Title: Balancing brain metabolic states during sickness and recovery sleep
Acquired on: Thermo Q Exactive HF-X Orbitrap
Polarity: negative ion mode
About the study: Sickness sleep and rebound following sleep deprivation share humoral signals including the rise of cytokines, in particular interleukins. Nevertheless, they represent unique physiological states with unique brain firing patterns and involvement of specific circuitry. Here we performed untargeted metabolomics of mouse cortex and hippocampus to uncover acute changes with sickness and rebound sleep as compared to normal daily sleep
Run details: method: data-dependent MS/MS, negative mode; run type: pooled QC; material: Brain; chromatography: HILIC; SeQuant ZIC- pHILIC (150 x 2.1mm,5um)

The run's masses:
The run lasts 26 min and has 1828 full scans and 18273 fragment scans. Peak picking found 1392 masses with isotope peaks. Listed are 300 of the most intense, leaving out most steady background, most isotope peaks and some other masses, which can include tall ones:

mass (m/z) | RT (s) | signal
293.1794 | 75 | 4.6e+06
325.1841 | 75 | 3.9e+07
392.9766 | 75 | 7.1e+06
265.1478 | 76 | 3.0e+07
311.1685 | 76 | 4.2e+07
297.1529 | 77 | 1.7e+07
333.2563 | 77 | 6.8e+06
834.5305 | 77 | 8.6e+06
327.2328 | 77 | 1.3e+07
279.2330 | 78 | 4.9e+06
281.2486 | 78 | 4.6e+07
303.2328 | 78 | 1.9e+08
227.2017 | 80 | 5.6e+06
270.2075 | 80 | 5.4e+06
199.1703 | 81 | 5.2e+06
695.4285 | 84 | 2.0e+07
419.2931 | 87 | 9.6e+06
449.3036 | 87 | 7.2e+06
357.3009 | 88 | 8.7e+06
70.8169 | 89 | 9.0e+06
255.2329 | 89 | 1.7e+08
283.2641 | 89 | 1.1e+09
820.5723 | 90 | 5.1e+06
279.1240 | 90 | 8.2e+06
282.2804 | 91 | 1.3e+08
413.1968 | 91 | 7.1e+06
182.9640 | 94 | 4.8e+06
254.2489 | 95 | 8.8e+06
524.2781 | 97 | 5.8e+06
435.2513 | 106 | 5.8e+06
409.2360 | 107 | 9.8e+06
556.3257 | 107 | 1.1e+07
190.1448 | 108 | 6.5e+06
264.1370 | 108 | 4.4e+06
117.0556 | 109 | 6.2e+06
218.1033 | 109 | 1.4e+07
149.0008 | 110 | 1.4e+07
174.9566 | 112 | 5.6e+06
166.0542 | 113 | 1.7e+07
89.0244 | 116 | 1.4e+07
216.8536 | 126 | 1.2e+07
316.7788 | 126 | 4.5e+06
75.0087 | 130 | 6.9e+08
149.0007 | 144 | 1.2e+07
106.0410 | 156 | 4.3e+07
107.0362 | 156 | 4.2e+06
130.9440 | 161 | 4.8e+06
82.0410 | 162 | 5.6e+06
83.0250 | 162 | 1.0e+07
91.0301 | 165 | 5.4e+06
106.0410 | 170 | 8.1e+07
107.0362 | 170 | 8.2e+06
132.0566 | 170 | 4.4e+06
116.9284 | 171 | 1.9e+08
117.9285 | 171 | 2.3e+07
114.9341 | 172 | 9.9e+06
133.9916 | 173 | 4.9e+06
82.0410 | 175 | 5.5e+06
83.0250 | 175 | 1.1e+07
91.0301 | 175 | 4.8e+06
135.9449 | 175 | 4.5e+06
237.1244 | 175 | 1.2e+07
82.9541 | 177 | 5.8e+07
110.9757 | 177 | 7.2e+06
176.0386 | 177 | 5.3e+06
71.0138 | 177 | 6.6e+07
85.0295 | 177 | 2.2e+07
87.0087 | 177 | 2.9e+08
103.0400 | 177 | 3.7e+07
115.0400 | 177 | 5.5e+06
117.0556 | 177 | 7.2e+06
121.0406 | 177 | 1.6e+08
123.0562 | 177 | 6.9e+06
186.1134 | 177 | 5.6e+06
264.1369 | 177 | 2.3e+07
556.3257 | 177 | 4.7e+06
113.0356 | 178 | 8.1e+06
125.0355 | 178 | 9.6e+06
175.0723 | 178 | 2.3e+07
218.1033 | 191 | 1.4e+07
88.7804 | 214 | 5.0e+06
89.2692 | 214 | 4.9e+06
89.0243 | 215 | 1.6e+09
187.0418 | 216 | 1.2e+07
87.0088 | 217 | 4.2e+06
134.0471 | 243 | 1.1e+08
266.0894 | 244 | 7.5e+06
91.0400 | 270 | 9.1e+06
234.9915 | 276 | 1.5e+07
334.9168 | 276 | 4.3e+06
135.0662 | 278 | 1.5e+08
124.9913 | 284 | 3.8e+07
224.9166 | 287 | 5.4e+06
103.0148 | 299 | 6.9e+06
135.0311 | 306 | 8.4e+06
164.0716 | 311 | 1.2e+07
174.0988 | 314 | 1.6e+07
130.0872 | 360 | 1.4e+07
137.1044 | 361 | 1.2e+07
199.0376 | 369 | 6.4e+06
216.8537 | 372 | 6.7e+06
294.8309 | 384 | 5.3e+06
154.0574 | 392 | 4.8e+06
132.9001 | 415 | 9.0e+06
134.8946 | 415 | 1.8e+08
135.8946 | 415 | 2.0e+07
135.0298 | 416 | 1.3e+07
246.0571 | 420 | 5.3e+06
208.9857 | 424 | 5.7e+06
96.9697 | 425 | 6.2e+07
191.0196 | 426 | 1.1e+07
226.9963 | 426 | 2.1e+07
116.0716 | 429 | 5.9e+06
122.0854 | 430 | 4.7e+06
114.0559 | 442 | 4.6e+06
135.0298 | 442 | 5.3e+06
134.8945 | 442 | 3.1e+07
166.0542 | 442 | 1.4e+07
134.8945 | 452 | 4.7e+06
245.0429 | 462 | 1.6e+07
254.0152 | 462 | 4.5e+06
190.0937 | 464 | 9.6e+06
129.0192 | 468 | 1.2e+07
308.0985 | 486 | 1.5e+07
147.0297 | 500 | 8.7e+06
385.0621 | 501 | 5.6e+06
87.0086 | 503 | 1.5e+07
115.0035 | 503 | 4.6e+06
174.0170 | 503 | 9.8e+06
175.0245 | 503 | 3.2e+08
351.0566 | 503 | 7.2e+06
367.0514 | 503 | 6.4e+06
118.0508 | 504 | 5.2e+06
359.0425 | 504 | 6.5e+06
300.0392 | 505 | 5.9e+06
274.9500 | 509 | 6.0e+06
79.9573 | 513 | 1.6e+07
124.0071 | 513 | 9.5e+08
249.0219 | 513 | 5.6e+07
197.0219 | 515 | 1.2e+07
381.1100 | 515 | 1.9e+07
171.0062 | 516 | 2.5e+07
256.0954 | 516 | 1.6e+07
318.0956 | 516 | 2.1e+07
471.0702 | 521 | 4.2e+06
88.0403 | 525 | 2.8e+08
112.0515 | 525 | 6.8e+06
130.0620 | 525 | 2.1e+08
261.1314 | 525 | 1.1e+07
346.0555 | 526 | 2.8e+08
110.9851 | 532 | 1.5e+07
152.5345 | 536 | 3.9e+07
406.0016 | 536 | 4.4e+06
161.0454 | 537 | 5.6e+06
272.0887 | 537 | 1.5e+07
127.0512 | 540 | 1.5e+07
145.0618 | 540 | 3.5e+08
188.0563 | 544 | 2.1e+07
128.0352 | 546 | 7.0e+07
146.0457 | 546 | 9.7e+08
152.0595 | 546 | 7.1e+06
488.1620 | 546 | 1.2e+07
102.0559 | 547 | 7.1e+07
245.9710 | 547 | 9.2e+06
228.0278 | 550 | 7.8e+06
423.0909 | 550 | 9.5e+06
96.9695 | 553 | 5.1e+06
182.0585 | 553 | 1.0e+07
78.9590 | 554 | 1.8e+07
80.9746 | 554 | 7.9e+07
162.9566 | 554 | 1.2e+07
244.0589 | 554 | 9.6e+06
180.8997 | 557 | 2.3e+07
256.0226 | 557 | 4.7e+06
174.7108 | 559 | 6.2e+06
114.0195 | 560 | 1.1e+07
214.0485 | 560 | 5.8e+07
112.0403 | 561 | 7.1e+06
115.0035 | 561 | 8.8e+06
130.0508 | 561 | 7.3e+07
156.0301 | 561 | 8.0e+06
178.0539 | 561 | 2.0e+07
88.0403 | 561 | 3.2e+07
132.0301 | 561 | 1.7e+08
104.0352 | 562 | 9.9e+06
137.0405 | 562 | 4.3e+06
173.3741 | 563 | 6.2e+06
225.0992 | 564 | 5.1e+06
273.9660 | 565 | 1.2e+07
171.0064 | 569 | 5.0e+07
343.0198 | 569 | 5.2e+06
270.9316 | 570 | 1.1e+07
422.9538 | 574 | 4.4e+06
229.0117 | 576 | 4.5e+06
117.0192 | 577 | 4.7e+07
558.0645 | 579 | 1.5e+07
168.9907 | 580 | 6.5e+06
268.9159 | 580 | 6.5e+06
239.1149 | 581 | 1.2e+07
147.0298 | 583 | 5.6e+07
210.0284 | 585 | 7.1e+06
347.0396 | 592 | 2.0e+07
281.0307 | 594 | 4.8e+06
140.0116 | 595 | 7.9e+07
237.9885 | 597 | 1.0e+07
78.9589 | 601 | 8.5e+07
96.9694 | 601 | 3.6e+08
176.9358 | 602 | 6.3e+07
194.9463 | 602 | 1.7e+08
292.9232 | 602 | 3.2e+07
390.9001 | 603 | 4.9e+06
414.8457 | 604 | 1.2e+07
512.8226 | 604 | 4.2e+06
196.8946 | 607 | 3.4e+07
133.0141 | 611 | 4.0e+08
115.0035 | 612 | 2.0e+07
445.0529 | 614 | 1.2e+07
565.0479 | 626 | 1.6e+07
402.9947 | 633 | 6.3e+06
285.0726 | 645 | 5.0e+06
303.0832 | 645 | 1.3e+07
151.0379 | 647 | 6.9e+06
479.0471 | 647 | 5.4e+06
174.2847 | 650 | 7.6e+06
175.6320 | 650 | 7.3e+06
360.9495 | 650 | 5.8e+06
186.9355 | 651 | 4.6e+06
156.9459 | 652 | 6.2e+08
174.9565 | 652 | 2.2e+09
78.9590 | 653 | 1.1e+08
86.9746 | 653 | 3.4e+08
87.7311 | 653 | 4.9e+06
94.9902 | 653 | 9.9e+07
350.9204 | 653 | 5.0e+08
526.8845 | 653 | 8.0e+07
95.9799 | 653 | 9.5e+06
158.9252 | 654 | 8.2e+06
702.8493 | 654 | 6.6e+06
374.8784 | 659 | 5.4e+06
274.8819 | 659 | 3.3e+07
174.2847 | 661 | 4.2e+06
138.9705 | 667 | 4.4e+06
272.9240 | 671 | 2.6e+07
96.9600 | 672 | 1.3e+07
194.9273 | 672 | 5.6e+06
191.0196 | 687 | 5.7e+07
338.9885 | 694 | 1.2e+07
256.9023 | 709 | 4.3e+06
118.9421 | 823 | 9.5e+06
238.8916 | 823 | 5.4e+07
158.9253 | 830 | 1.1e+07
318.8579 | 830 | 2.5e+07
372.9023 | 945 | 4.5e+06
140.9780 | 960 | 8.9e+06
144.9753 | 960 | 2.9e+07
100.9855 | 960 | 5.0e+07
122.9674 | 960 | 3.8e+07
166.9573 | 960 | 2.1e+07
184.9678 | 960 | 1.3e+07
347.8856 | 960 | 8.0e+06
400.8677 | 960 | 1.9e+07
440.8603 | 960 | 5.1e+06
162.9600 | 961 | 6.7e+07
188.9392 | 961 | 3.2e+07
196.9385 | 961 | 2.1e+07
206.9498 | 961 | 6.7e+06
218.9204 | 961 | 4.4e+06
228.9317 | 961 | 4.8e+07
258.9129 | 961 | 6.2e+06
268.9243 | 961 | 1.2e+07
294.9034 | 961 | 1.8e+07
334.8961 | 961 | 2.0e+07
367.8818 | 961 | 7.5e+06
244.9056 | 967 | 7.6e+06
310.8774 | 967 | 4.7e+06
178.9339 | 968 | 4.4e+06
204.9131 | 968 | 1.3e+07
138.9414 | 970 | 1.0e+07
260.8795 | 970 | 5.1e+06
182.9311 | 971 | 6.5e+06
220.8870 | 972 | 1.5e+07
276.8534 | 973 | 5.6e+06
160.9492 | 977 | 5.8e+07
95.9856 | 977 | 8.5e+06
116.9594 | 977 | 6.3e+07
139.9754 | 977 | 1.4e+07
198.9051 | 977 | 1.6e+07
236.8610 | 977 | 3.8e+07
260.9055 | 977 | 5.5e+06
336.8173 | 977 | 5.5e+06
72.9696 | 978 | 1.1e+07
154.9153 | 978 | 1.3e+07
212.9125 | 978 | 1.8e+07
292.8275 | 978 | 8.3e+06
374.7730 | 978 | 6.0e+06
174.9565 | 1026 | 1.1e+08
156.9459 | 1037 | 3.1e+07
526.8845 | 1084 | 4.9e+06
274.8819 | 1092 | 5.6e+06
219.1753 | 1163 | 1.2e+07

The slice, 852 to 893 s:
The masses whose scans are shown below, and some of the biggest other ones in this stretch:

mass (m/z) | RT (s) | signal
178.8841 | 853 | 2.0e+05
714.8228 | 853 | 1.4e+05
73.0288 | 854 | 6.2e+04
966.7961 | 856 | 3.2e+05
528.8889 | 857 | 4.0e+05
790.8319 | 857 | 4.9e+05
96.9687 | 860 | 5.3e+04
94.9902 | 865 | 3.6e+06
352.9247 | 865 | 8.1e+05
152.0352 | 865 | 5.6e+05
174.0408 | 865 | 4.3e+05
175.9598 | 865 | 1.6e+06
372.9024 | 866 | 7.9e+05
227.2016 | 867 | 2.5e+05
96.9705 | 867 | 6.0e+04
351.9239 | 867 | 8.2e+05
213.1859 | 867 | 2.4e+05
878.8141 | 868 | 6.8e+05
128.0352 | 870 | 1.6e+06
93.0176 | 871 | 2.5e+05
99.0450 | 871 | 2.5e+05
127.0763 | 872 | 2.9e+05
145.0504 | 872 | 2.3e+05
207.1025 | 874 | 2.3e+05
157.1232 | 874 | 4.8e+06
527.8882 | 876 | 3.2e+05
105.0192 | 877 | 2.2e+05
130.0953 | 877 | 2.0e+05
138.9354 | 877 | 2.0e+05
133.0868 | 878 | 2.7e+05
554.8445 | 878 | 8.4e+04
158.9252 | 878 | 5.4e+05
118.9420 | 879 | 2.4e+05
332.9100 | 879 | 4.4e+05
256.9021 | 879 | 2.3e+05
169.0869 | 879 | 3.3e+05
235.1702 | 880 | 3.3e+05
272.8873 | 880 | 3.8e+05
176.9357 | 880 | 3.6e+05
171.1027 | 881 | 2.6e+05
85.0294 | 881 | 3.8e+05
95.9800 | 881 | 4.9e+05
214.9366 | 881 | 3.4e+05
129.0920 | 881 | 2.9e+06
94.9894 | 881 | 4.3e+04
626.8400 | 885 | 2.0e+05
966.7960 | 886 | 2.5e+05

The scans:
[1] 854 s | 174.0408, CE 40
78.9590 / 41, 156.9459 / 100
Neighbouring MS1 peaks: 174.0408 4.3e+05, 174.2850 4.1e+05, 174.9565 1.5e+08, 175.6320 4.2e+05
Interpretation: Tentative composition C6H8NO5-. Some main peaks are unassigned, so the spectrum may be mixed. The spectrum may be mixed.

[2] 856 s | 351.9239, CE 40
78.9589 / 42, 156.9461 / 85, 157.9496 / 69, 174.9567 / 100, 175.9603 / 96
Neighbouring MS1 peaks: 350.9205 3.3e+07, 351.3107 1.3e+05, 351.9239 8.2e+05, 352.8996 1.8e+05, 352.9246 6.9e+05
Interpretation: Likely inorganic or metal-containing ion.

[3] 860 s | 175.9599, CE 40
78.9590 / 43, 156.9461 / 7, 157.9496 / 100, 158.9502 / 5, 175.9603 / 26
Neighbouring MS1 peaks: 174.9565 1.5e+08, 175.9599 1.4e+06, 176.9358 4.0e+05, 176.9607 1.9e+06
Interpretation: Tentative composition CH5O6P2-. The selected precursor is its M+1 isotope peak.

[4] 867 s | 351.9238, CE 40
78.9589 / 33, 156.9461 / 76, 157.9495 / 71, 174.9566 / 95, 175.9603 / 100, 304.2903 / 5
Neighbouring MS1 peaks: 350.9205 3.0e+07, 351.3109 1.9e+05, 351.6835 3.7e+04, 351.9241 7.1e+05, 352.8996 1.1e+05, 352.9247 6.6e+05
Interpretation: Likely inorganic or metal-containing ion.

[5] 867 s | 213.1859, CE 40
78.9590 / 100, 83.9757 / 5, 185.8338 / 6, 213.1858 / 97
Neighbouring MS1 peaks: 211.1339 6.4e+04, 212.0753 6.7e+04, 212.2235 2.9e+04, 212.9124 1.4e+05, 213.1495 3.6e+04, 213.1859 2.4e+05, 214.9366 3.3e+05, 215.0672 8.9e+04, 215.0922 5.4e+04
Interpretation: Ion formula C13H25O2-; adduct and structure open.

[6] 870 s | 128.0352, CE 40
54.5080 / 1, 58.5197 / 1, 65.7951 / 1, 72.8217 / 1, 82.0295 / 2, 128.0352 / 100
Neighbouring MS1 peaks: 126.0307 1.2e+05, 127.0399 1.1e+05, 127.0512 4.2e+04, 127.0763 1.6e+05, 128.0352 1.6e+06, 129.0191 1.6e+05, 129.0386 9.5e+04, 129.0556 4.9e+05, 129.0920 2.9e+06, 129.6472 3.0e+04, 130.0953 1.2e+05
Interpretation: Ion formula C5H6NO3-; adduct and structure open. A better scan would help confirm this.

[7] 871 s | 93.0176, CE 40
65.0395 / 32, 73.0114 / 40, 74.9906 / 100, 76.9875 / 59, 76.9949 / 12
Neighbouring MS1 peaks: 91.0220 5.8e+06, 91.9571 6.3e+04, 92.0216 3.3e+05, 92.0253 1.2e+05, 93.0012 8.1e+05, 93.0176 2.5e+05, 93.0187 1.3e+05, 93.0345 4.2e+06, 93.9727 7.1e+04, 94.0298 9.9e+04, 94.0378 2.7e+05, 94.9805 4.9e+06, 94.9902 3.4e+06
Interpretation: Neutral losses: HF to 73.0114. The spectrum may be mixed.

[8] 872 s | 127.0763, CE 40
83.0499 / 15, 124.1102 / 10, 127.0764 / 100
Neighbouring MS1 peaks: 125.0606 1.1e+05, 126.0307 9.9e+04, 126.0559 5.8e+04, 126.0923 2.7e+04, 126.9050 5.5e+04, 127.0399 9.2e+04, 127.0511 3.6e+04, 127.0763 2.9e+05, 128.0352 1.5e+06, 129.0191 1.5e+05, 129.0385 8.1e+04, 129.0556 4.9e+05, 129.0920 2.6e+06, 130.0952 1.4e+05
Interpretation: Ion formula C7H11O2-; adduct and structure open. Possibly formed in the source.
Fragment ions:
  127.0764 precursor
  83.0499 C5H7O- (loss of C2H4O)

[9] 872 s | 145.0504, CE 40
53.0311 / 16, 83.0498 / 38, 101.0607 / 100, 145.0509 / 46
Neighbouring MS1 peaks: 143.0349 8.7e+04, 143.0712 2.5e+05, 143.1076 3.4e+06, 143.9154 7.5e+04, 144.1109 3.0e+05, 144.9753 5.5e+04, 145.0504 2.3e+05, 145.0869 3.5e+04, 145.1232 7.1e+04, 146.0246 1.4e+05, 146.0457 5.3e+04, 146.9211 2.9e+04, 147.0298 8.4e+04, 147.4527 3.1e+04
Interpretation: Ion formula C6H9O4-; adduct and structure open.
Fragment ions:
  145.0509 precursor
  101.0607 C5H9O2- (loss of CO2)
  83.0498 C5H7O- (loss of CH2O3)

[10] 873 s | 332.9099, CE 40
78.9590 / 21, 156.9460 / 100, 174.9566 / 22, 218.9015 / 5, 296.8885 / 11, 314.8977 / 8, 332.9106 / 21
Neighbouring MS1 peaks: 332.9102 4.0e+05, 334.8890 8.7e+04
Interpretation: Likely inorganic or metal-containing ion.

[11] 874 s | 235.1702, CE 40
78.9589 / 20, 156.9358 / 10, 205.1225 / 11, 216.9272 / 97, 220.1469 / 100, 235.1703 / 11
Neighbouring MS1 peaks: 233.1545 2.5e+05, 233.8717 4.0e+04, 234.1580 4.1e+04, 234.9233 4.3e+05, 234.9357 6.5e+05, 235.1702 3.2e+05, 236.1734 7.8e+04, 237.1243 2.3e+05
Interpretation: Ion C15H23O2-, likely [M-H]- of C15H24O2; structure open. The spectrum may be mixed.

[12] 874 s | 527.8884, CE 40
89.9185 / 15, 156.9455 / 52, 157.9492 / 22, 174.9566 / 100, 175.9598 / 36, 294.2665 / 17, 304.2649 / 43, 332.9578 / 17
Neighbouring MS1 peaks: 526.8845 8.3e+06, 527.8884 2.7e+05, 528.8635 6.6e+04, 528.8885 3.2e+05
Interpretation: Likely inorganic or metal-containing ion.

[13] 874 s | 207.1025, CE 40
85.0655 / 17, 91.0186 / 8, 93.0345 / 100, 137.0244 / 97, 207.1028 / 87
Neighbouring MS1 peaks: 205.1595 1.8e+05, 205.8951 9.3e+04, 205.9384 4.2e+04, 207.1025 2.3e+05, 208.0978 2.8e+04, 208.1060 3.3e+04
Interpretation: Ion C12H15O3-, likely [M-H]- of C12H16O3; structure open.
Possible structures for C12H16O3 [M-H]- (probability):
  Isoamyl salicylate, CC(C)CCOC(=O)c1ccccc1O 0.32
  Amyl salicylate, CCCCCOC(=O)c1ccccc1O 0.21
  2-methylbutyl 2-hydroxybenzoate, CCC(C)COC(=O)c1ccccc1O 0.04
  none of these 0.43
Fragment ions:
  207.1028 precursor
  137.0244 C7H5O3- (loss of C5H10)
  93.0345 C6H5O-
  85.0655 C5H9O-

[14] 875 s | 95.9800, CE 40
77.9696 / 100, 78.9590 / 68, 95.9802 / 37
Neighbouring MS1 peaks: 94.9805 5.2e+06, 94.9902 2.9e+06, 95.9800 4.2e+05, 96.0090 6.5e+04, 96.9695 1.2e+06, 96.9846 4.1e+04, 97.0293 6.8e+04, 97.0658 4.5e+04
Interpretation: Likely inorganic or metal-containing ion.

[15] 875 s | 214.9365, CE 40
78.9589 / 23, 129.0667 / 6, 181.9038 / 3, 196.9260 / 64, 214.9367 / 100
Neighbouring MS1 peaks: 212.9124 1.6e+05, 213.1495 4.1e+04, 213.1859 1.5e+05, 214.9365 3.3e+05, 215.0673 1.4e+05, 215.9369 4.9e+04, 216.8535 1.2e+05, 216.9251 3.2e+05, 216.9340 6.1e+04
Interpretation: Likely inorganic or metal-containing ion.

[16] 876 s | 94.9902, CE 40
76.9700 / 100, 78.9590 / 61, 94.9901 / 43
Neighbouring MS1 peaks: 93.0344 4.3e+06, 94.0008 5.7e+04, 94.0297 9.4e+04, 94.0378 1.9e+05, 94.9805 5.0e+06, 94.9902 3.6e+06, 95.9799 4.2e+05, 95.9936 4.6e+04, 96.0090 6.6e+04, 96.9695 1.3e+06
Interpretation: Tentative composition CH4O3P-. The spectrum may be mixed.

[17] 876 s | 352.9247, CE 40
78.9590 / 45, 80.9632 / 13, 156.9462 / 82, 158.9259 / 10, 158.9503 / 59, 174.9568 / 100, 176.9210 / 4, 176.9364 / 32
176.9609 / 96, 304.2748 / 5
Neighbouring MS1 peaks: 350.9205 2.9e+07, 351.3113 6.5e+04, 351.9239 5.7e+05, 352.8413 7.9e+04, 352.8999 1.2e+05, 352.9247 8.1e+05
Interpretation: Likely inorganic or metal-containing ion.

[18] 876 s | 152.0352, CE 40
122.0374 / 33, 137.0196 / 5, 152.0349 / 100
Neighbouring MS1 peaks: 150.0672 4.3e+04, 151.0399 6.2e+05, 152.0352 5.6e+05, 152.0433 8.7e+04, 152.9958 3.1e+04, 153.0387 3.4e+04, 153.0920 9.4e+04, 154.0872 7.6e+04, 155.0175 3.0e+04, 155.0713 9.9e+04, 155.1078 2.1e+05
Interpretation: Ion C7H6NO3-, likely [M-H]- of C7H7NO3; structure open.

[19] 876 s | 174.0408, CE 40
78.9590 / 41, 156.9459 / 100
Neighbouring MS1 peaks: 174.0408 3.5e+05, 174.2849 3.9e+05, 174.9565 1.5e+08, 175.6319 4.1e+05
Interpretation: Tentative composition C6H8NO5-. Some main peaks are unassigned, so the spectrum may be mixed. The spectrum may be mixed.

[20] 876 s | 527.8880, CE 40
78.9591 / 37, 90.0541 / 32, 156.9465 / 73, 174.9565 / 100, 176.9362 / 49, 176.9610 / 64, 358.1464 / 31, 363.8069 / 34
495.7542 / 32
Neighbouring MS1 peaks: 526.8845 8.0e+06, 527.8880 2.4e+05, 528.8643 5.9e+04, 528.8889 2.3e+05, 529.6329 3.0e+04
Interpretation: Likely inorganic or metal-containing ion.

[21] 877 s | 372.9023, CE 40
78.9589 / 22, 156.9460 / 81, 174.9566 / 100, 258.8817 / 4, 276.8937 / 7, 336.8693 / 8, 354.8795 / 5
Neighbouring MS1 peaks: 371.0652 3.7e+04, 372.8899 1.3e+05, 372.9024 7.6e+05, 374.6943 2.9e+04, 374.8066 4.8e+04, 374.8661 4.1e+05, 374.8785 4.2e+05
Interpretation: Likely inorganic or metal-containing ion.

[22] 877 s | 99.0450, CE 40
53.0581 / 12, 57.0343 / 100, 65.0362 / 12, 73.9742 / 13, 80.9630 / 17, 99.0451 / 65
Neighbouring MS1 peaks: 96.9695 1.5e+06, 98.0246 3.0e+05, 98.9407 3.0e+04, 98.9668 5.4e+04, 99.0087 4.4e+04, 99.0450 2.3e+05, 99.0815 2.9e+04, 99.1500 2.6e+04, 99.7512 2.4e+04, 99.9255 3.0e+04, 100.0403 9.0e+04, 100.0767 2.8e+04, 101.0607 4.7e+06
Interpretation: Ion C5H7O2-, likely [M-H]- of C5H8O2; structure open.
Possible structures for C5H8O2 [M-H]- (probability):
  4-hydroxy-3-penten-2-one, CC(=O)C=C(C)O 0.17
  Acetylacetone, CC(=O)CC(C)=O 0.11
  CCC(=O)C(C)=O 0.03
  none of these 0.69
Fragment ions:
  99.0451 precursor
  57.0343 C3H5O- (loss of C2H2O)

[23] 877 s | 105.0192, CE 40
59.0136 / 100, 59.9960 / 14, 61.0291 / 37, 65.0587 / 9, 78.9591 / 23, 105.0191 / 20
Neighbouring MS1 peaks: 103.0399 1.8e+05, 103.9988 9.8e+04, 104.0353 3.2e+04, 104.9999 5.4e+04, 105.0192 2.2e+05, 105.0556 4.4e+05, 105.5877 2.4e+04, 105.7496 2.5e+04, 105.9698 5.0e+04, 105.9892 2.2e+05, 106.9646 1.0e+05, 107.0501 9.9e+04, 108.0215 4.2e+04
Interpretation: Ion formula C3H5O4-; adduct and structure open.
Fragment ions:
  105.0191 precursor
  61.0291 C2H5O2- (loss of CO2)
  59.0136 C2H3O2- (loss of CH2O2)

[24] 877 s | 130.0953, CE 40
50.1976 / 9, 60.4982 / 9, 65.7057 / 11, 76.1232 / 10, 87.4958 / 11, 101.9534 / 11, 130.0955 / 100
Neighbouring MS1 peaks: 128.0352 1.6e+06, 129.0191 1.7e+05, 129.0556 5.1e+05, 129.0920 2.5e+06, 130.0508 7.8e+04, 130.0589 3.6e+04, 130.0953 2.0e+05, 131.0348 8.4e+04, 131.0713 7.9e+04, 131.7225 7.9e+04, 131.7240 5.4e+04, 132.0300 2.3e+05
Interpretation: Ion formula C7H13O2-; adduct and structure open. The selected precursor is its M+1 isotope peak.

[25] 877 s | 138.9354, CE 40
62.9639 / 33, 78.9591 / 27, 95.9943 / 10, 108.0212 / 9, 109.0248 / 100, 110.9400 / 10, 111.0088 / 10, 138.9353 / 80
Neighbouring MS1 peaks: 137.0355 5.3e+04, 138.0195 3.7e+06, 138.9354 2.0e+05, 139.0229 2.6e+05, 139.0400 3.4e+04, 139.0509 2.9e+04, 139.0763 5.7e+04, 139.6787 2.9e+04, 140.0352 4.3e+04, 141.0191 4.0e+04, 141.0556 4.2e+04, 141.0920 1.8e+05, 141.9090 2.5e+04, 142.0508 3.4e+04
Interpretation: Unassigned. The spectrum may be mixed.

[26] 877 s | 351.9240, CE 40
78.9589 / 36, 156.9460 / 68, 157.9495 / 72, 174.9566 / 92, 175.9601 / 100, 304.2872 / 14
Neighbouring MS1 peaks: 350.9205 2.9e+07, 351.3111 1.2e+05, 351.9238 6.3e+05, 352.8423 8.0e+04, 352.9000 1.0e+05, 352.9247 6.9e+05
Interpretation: Likely inorganic or metal-containing ion.

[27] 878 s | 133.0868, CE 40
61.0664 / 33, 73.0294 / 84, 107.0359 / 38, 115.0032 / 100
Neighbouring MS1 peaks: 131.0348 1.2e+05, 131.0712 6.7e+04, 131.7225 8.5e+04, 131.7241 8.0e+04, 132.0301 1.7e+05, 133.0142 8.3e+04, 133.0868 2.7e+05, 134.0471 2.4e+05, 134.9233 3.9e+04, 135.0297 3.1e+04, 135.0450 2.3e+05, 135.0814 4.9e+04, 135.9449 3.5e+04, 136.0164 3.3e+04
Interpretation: Ion formula C6H13O3-; adduct and structure open.

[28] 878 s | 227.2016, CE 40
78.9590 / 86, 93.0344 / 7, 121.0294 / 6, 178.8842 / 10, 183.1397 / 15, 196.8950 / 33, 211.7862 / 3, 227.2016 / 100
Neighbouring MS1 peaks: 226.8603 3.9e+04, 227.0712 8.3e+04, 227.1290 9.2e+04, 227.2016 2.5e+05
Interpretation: Tentative composition C14H27O2-. Some main peaks are unassigned, so the spectrum may be mixed.

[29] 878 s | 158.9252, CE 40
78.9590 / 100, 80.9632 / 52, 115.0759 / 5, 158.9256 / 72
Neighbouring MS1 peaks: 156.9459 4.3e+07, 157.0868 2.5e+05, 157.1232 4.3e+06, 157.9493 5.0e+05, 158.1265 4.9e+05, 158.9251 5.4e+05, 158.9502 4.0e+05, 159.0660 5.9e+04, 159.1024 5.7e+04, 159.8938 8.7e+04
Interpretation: Likely inorganic or metal-containing ion.

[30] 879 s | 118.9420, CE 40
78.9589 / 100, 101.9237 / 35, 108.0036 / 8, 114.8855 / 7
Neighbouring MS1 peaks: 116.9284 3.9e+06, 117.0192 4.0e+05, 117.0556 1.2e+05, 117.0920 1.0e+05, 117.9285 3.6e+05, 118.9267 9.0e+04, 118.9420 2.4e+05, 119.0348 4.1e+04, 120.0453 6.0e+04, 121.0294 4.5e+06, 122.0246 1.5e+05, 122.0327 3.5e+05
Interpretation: Likely inorganic or metal-containing ion.

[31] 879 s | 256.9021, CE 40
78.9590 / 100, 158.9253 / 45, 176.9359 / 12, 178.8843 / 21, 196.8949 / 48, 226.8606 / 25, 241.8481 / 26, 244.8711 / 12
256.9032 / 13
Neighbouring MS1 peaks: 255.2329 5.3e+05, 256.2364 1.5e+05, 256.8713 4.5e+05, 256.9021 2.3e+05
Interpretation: Likely inorganic or metal-containing ion. The spectrum may be mixed.

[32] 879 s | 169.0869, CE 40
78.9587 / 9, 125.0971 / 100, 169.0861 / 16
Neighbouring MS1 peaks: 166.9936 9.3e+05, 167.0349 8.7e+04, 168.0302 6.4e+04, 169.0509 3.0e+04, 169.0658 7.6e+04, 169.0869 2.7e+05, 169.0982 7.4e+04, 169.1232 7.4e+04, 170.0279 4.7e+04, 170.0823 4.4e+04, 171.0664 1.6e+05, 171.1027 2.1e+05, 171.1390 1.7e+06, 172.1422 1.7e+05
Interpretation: Ion C9H13O3-, likely [M-H]- of C9H14O3; structure open.
Fragment ions:
  169.0861 precursor
  125.0971 C8H13O- (loss of CO2)

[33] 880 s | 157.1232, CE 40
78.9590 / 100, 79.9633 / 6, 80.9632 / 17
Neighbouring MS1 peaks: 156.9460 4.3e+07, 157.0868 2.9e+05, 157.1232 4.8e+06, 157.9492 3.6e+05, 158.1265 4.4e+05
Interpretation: Tentative composition C9H17O2-. Some main peaks are unassigned, so the spectrum may be mixed. The spectrum may be mixed.

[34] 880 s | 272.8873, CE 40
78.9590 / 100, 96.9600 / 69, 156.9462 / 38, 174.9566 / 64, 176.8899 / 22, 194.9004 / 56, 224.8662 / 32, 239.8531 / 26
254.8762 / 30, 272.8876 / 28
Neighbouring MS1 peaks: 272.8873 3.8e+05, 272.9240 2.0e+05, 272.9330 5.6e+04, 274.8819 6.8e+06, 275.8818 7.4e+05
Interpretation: Likely inorganic or metal-containing ion.

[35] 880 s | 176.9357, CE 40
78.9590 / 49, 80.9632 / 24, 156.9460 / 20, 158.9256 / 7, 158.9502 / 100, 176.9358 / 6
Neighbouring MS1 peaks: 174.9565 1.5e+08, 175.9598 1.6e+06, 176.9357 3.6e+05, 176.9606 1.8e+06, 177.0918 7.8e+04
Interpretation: Likely inorganic or metal-containing ion. The spectrum may be mixed.

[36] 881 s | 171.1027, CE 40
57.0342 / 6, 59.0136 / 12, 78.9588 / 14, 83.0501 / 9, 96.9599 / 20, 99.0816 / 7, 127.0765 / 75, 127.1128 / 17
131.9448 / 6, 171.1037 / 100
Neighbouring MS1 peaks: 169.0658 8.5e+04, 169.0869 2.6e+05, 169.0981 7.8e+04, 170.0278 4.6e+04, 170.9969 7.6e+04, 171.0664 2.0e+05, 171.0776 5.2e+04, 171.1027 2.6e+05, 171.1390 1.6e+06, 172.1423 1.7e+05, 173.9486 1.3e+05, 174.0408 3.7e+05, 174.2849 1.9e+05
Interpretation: Ion formula C9H15O3-; adduct and structure open.
Fragment ions:
  171.1037 precursor
  127.1128 C8H15O- (loss of CO2)
  127.0765 C7H11O2- (loss of C2H4O)
  99.0816 C6H11O- (loss of C3H4O2)
  83.0501 C5H7O- (loss of C4H8O2)
  59.0136 C2H3O2-
  57.0342 C3H5O-

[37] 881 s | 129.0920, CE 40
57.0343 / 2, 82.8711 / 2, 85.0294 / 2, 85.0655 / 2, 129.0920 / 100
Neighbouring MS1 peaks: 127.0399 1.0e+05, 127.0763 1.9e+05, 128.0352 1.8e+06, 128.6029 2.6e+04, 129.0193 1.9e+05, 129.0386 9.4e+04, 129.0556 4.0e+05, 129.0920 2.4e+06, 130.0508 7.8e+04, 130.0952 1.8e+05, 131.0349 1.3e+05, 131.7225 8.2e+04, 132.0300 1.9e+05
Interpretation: Ion C7H13O2-, likely [M-H]- of C7H14O2; structure open.
Possible structures for C7H14O2 [M-H]- (probability):
  2-methylhexanoic acid, CCCCC(C)C(=O)O 0.38
  CCC(C)CCC(=O)O 0.27
  CCCC(C)CC(=O)O 0.04
  none of these 0.31
Fragment ions:
  129.0920 precursor
  85.0655 C5H9O- (loss of C2H4O)
  85.0294 C4H5O2- (loss of C3H8)
  57.0343 C3H5O- (loss of C4H8O)

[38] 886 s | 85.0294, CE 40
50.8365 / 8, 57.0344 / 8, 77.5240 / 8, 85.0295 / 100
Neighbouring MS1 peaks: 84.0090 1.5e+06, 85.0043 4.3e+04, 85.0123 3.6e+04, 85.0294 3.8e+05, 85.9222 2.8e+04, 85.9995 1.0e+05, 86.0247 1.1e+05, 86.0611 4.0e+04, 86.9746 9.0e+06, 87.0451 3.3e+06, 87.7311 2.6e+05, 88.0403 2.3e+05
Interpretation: Ion formula C4H5O2-; adduct and structure open. Possibly formed in the source.

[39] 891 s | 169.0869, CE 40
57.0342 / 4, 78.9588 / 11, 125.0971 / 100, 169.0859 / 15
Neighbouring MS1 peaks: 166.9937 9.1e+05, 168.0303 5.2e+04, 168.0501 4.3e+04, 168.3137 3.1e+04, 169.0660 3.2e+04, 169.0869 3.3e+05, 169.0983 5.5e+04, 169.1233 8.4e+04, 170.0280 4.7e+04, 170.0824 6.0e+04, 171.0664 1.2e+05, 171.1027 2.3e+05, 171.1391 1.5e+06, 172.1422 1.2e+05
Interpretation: Ion C9H13O3-, likely [M-H]- of C9H14O3; structure open.
Fragment ions:
  169.0859 precursor
  125.0971 C8H13O- (loss of CO2)
  57.0342 C3H5O-

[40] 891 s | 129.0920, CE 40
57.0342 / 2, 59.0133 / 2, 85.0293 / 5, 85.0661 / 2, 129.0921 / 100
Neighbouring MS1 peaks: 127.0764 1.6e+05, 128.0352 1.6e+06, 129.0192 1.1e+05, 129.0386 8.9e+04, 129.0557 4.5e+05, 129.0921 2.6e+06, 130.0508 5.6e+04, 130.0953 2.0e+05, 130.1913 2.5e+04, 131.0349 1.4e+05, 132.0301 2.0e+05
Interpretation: Ion C7H13O2-, likely [M-H]- of C7H14O2; structure open. Class: Fatty Acyls.
Possible structures for C7H14O2 [M-H]- (probability):
  2,2-Dimethylpentanoic acid, CCCC(C)(C)C(=O)O 0.16
  2-Ethyl-2-methylbutanoic acid, CCC(C)(CC)C(=O)O 0.09
  3,4-dimethyl valeric acid, CC(C)C(C)CC(=O)O 0.07
  CCCC(C)CC(=O)O 0.05
  2,2,3-trimethylbutanoic acid, CC(C)C(C)(C)C(=O)O 0.05
  none of these 0.58
Fragment ions:
  129.0921 precursor
  85.0661 C5H9O- (loss of C2H4O)
  85.0293 C4H5O2- (loss of C3H8)
  59.0133 C2H3O2- (loss of C5H10)
  57.0342 C3H5O- (loss of C4H8O)

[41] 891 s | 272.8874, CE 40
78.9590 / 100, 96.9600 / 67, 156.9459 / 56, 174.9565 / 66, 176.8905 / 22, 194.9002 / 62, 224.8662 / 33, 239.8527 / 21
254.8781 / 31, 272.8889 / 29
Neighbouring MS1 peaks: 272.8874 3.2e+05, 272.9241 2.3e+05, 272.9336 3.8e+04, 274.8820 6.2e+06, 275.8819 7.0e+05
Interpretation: Likely inorganic or metal-containing ion.

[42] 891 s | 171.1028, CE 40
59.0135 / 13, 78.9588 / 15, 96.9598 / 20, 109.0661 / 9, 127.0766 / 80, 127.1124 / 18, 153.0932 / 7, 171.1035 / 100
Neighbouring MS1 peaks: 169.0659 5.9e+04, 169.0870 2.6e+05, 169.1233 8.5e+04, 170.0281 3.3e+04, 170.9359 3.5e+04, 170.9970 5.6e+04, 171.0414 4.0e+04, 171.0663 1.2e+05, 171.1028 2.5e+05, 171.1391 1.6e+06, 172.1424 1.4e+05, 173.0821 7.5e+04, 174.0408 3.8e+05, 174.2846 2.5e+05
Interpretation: Ion formula C9H15O3-; adduct and structure open.
Fragment ions:
  171.1035 precursor
  127.1124 C8H15O- (loss of CO2)
  127.0766 C7H11O2- (loss of C2H4O)
  109.0661 C7H9O- (loss of C2H6O2)
  59.0135 C2H3O2-

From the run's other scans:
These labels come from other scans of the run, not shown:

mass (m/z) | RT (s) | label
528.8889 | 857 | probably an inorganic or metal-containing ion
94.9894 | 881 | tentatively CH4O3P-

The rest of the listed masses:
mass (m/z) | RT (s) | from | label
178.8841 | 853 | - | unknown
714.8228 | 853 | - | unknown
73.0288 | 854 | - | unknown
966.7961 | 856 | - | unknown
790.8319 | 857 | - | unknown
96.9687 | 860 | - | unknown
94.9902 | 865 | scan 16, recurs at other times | tentatively CH4O3P- (the spectrum may be mixed) (perhaps background, or a peak's tail)
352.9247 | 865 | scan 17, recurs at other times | probably an inorganic or metal-containing ion (perhaps background, or a peak's tail)
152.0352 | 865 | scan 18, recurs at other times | probably C7H7NO3 [M-H]- (perhaps background, or a peak's tail)
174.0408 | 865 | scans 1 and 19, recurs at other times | tentatively C6H8NO5- (the spectrum may be mixed) (perhaps background, or a peak's tail)
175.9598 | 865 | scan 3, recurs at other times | perhaps an isotope peak of CH5O6P2- (perhaps background, or a peak's tail)
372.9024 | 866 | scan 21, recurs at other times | probably an inorganic or metal-containing ion (perhaps background, or a peak's tail)
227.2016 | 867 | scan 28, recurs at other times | tentatively C14H27O2- (the spectrum may be mixed) (perhaps background, or a peak's tail)
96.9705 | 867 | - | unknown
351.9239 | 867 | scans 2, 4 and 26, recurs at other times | probably an inorganic or metal-containing ion (perhaps background, or a peak's tail)
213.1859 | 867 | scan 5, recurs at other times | probably C13H25O2- (perhaps background, or a peak's tail)
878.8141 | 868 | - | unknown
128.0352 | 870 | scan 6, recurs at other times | probably C5H6NO3- (perhaps background, or a peak's tail)
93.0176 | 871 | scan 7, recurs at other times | unknown (perhaps background, or a peak's tail)
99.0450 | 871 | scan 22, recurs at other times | probably C5H8O2 [M-H]- (perhaps background, or a peak's tail)
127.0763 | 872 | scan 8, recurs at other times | probably C7H11O2- (perhaps background, or a peak's tail)
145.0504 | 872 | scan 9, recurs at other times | C6H9O4- (perhaps background, or a peak's tail)
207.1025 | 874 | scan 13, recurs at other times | probably C12H16O3 [M-H]- (perhaps background, or a peak's tail)
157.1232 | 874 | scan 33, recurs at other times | tentatively C9H17O2- (the spectrum may be mixed) (perhaps background, or a peak's tail)
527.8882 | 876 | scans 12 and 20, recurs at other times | probably an inorganic or metal-containing ion (perhaps background, or a peak's tail)
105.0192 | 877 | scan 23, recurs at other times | C3H5O4- (perhaps background, or a peak's tail)
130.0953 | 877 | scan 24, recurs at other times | perhaps an isotope peak of C7H13O2- (perhaps background, or a peak's tail)
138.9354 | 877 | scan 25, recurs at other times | unknown (perhaps background, or a peak's tail)
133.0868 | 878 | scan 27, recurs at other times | probably C6H13O3- (perhaps background, or a peak's tail)
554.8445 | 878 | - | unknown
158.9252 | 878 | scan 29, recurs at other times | probably an inorganic or metal-containing ion (perhaps background, or a peak's tail)
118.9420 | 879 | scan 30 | probably an inorganic or metal-containing ion
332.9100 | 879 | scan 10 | probably an inorganic or metal-containing ion
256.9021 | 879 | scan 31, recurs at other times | probably an inorganic or metal-containing ion (perhaps background, or a peak's tail)
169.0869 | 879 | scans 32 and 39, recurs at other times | probably C9H14O3 [M-H]- (perhaps background, or a peak's tail)
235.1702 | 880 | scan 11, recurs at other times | probably C15H24O2 [M-H]- (the spectrum may be mixed) (perhaps background, or a peak's tail)
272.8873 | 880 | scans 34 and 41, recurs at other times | probably an inorganic or metal-containing ion (perhaps background, or a peak's tail)
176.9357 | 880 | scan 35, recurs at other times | probably an inorganic or metal-containing ion (perhaps background, or a peak's tail)
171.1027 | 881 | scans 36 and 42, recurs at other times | C9H15O3- (perhaps background, or a peak's tail)
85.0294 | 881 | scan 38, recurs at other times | probably C4H5O2- (perhaps background, or a peak's tail)
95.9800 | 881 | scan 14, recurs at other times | probably an inorganic or metal-containing ion (perhaps background, or a peak's tail)
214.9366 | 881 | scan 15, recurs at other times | probably an inorganic or metal-containing ion (perhaps background, or a peak's tail)
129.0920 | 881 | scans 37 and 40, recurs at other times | probably C7H14O2 [M-H]- (perhaps background, or a peak's tail)
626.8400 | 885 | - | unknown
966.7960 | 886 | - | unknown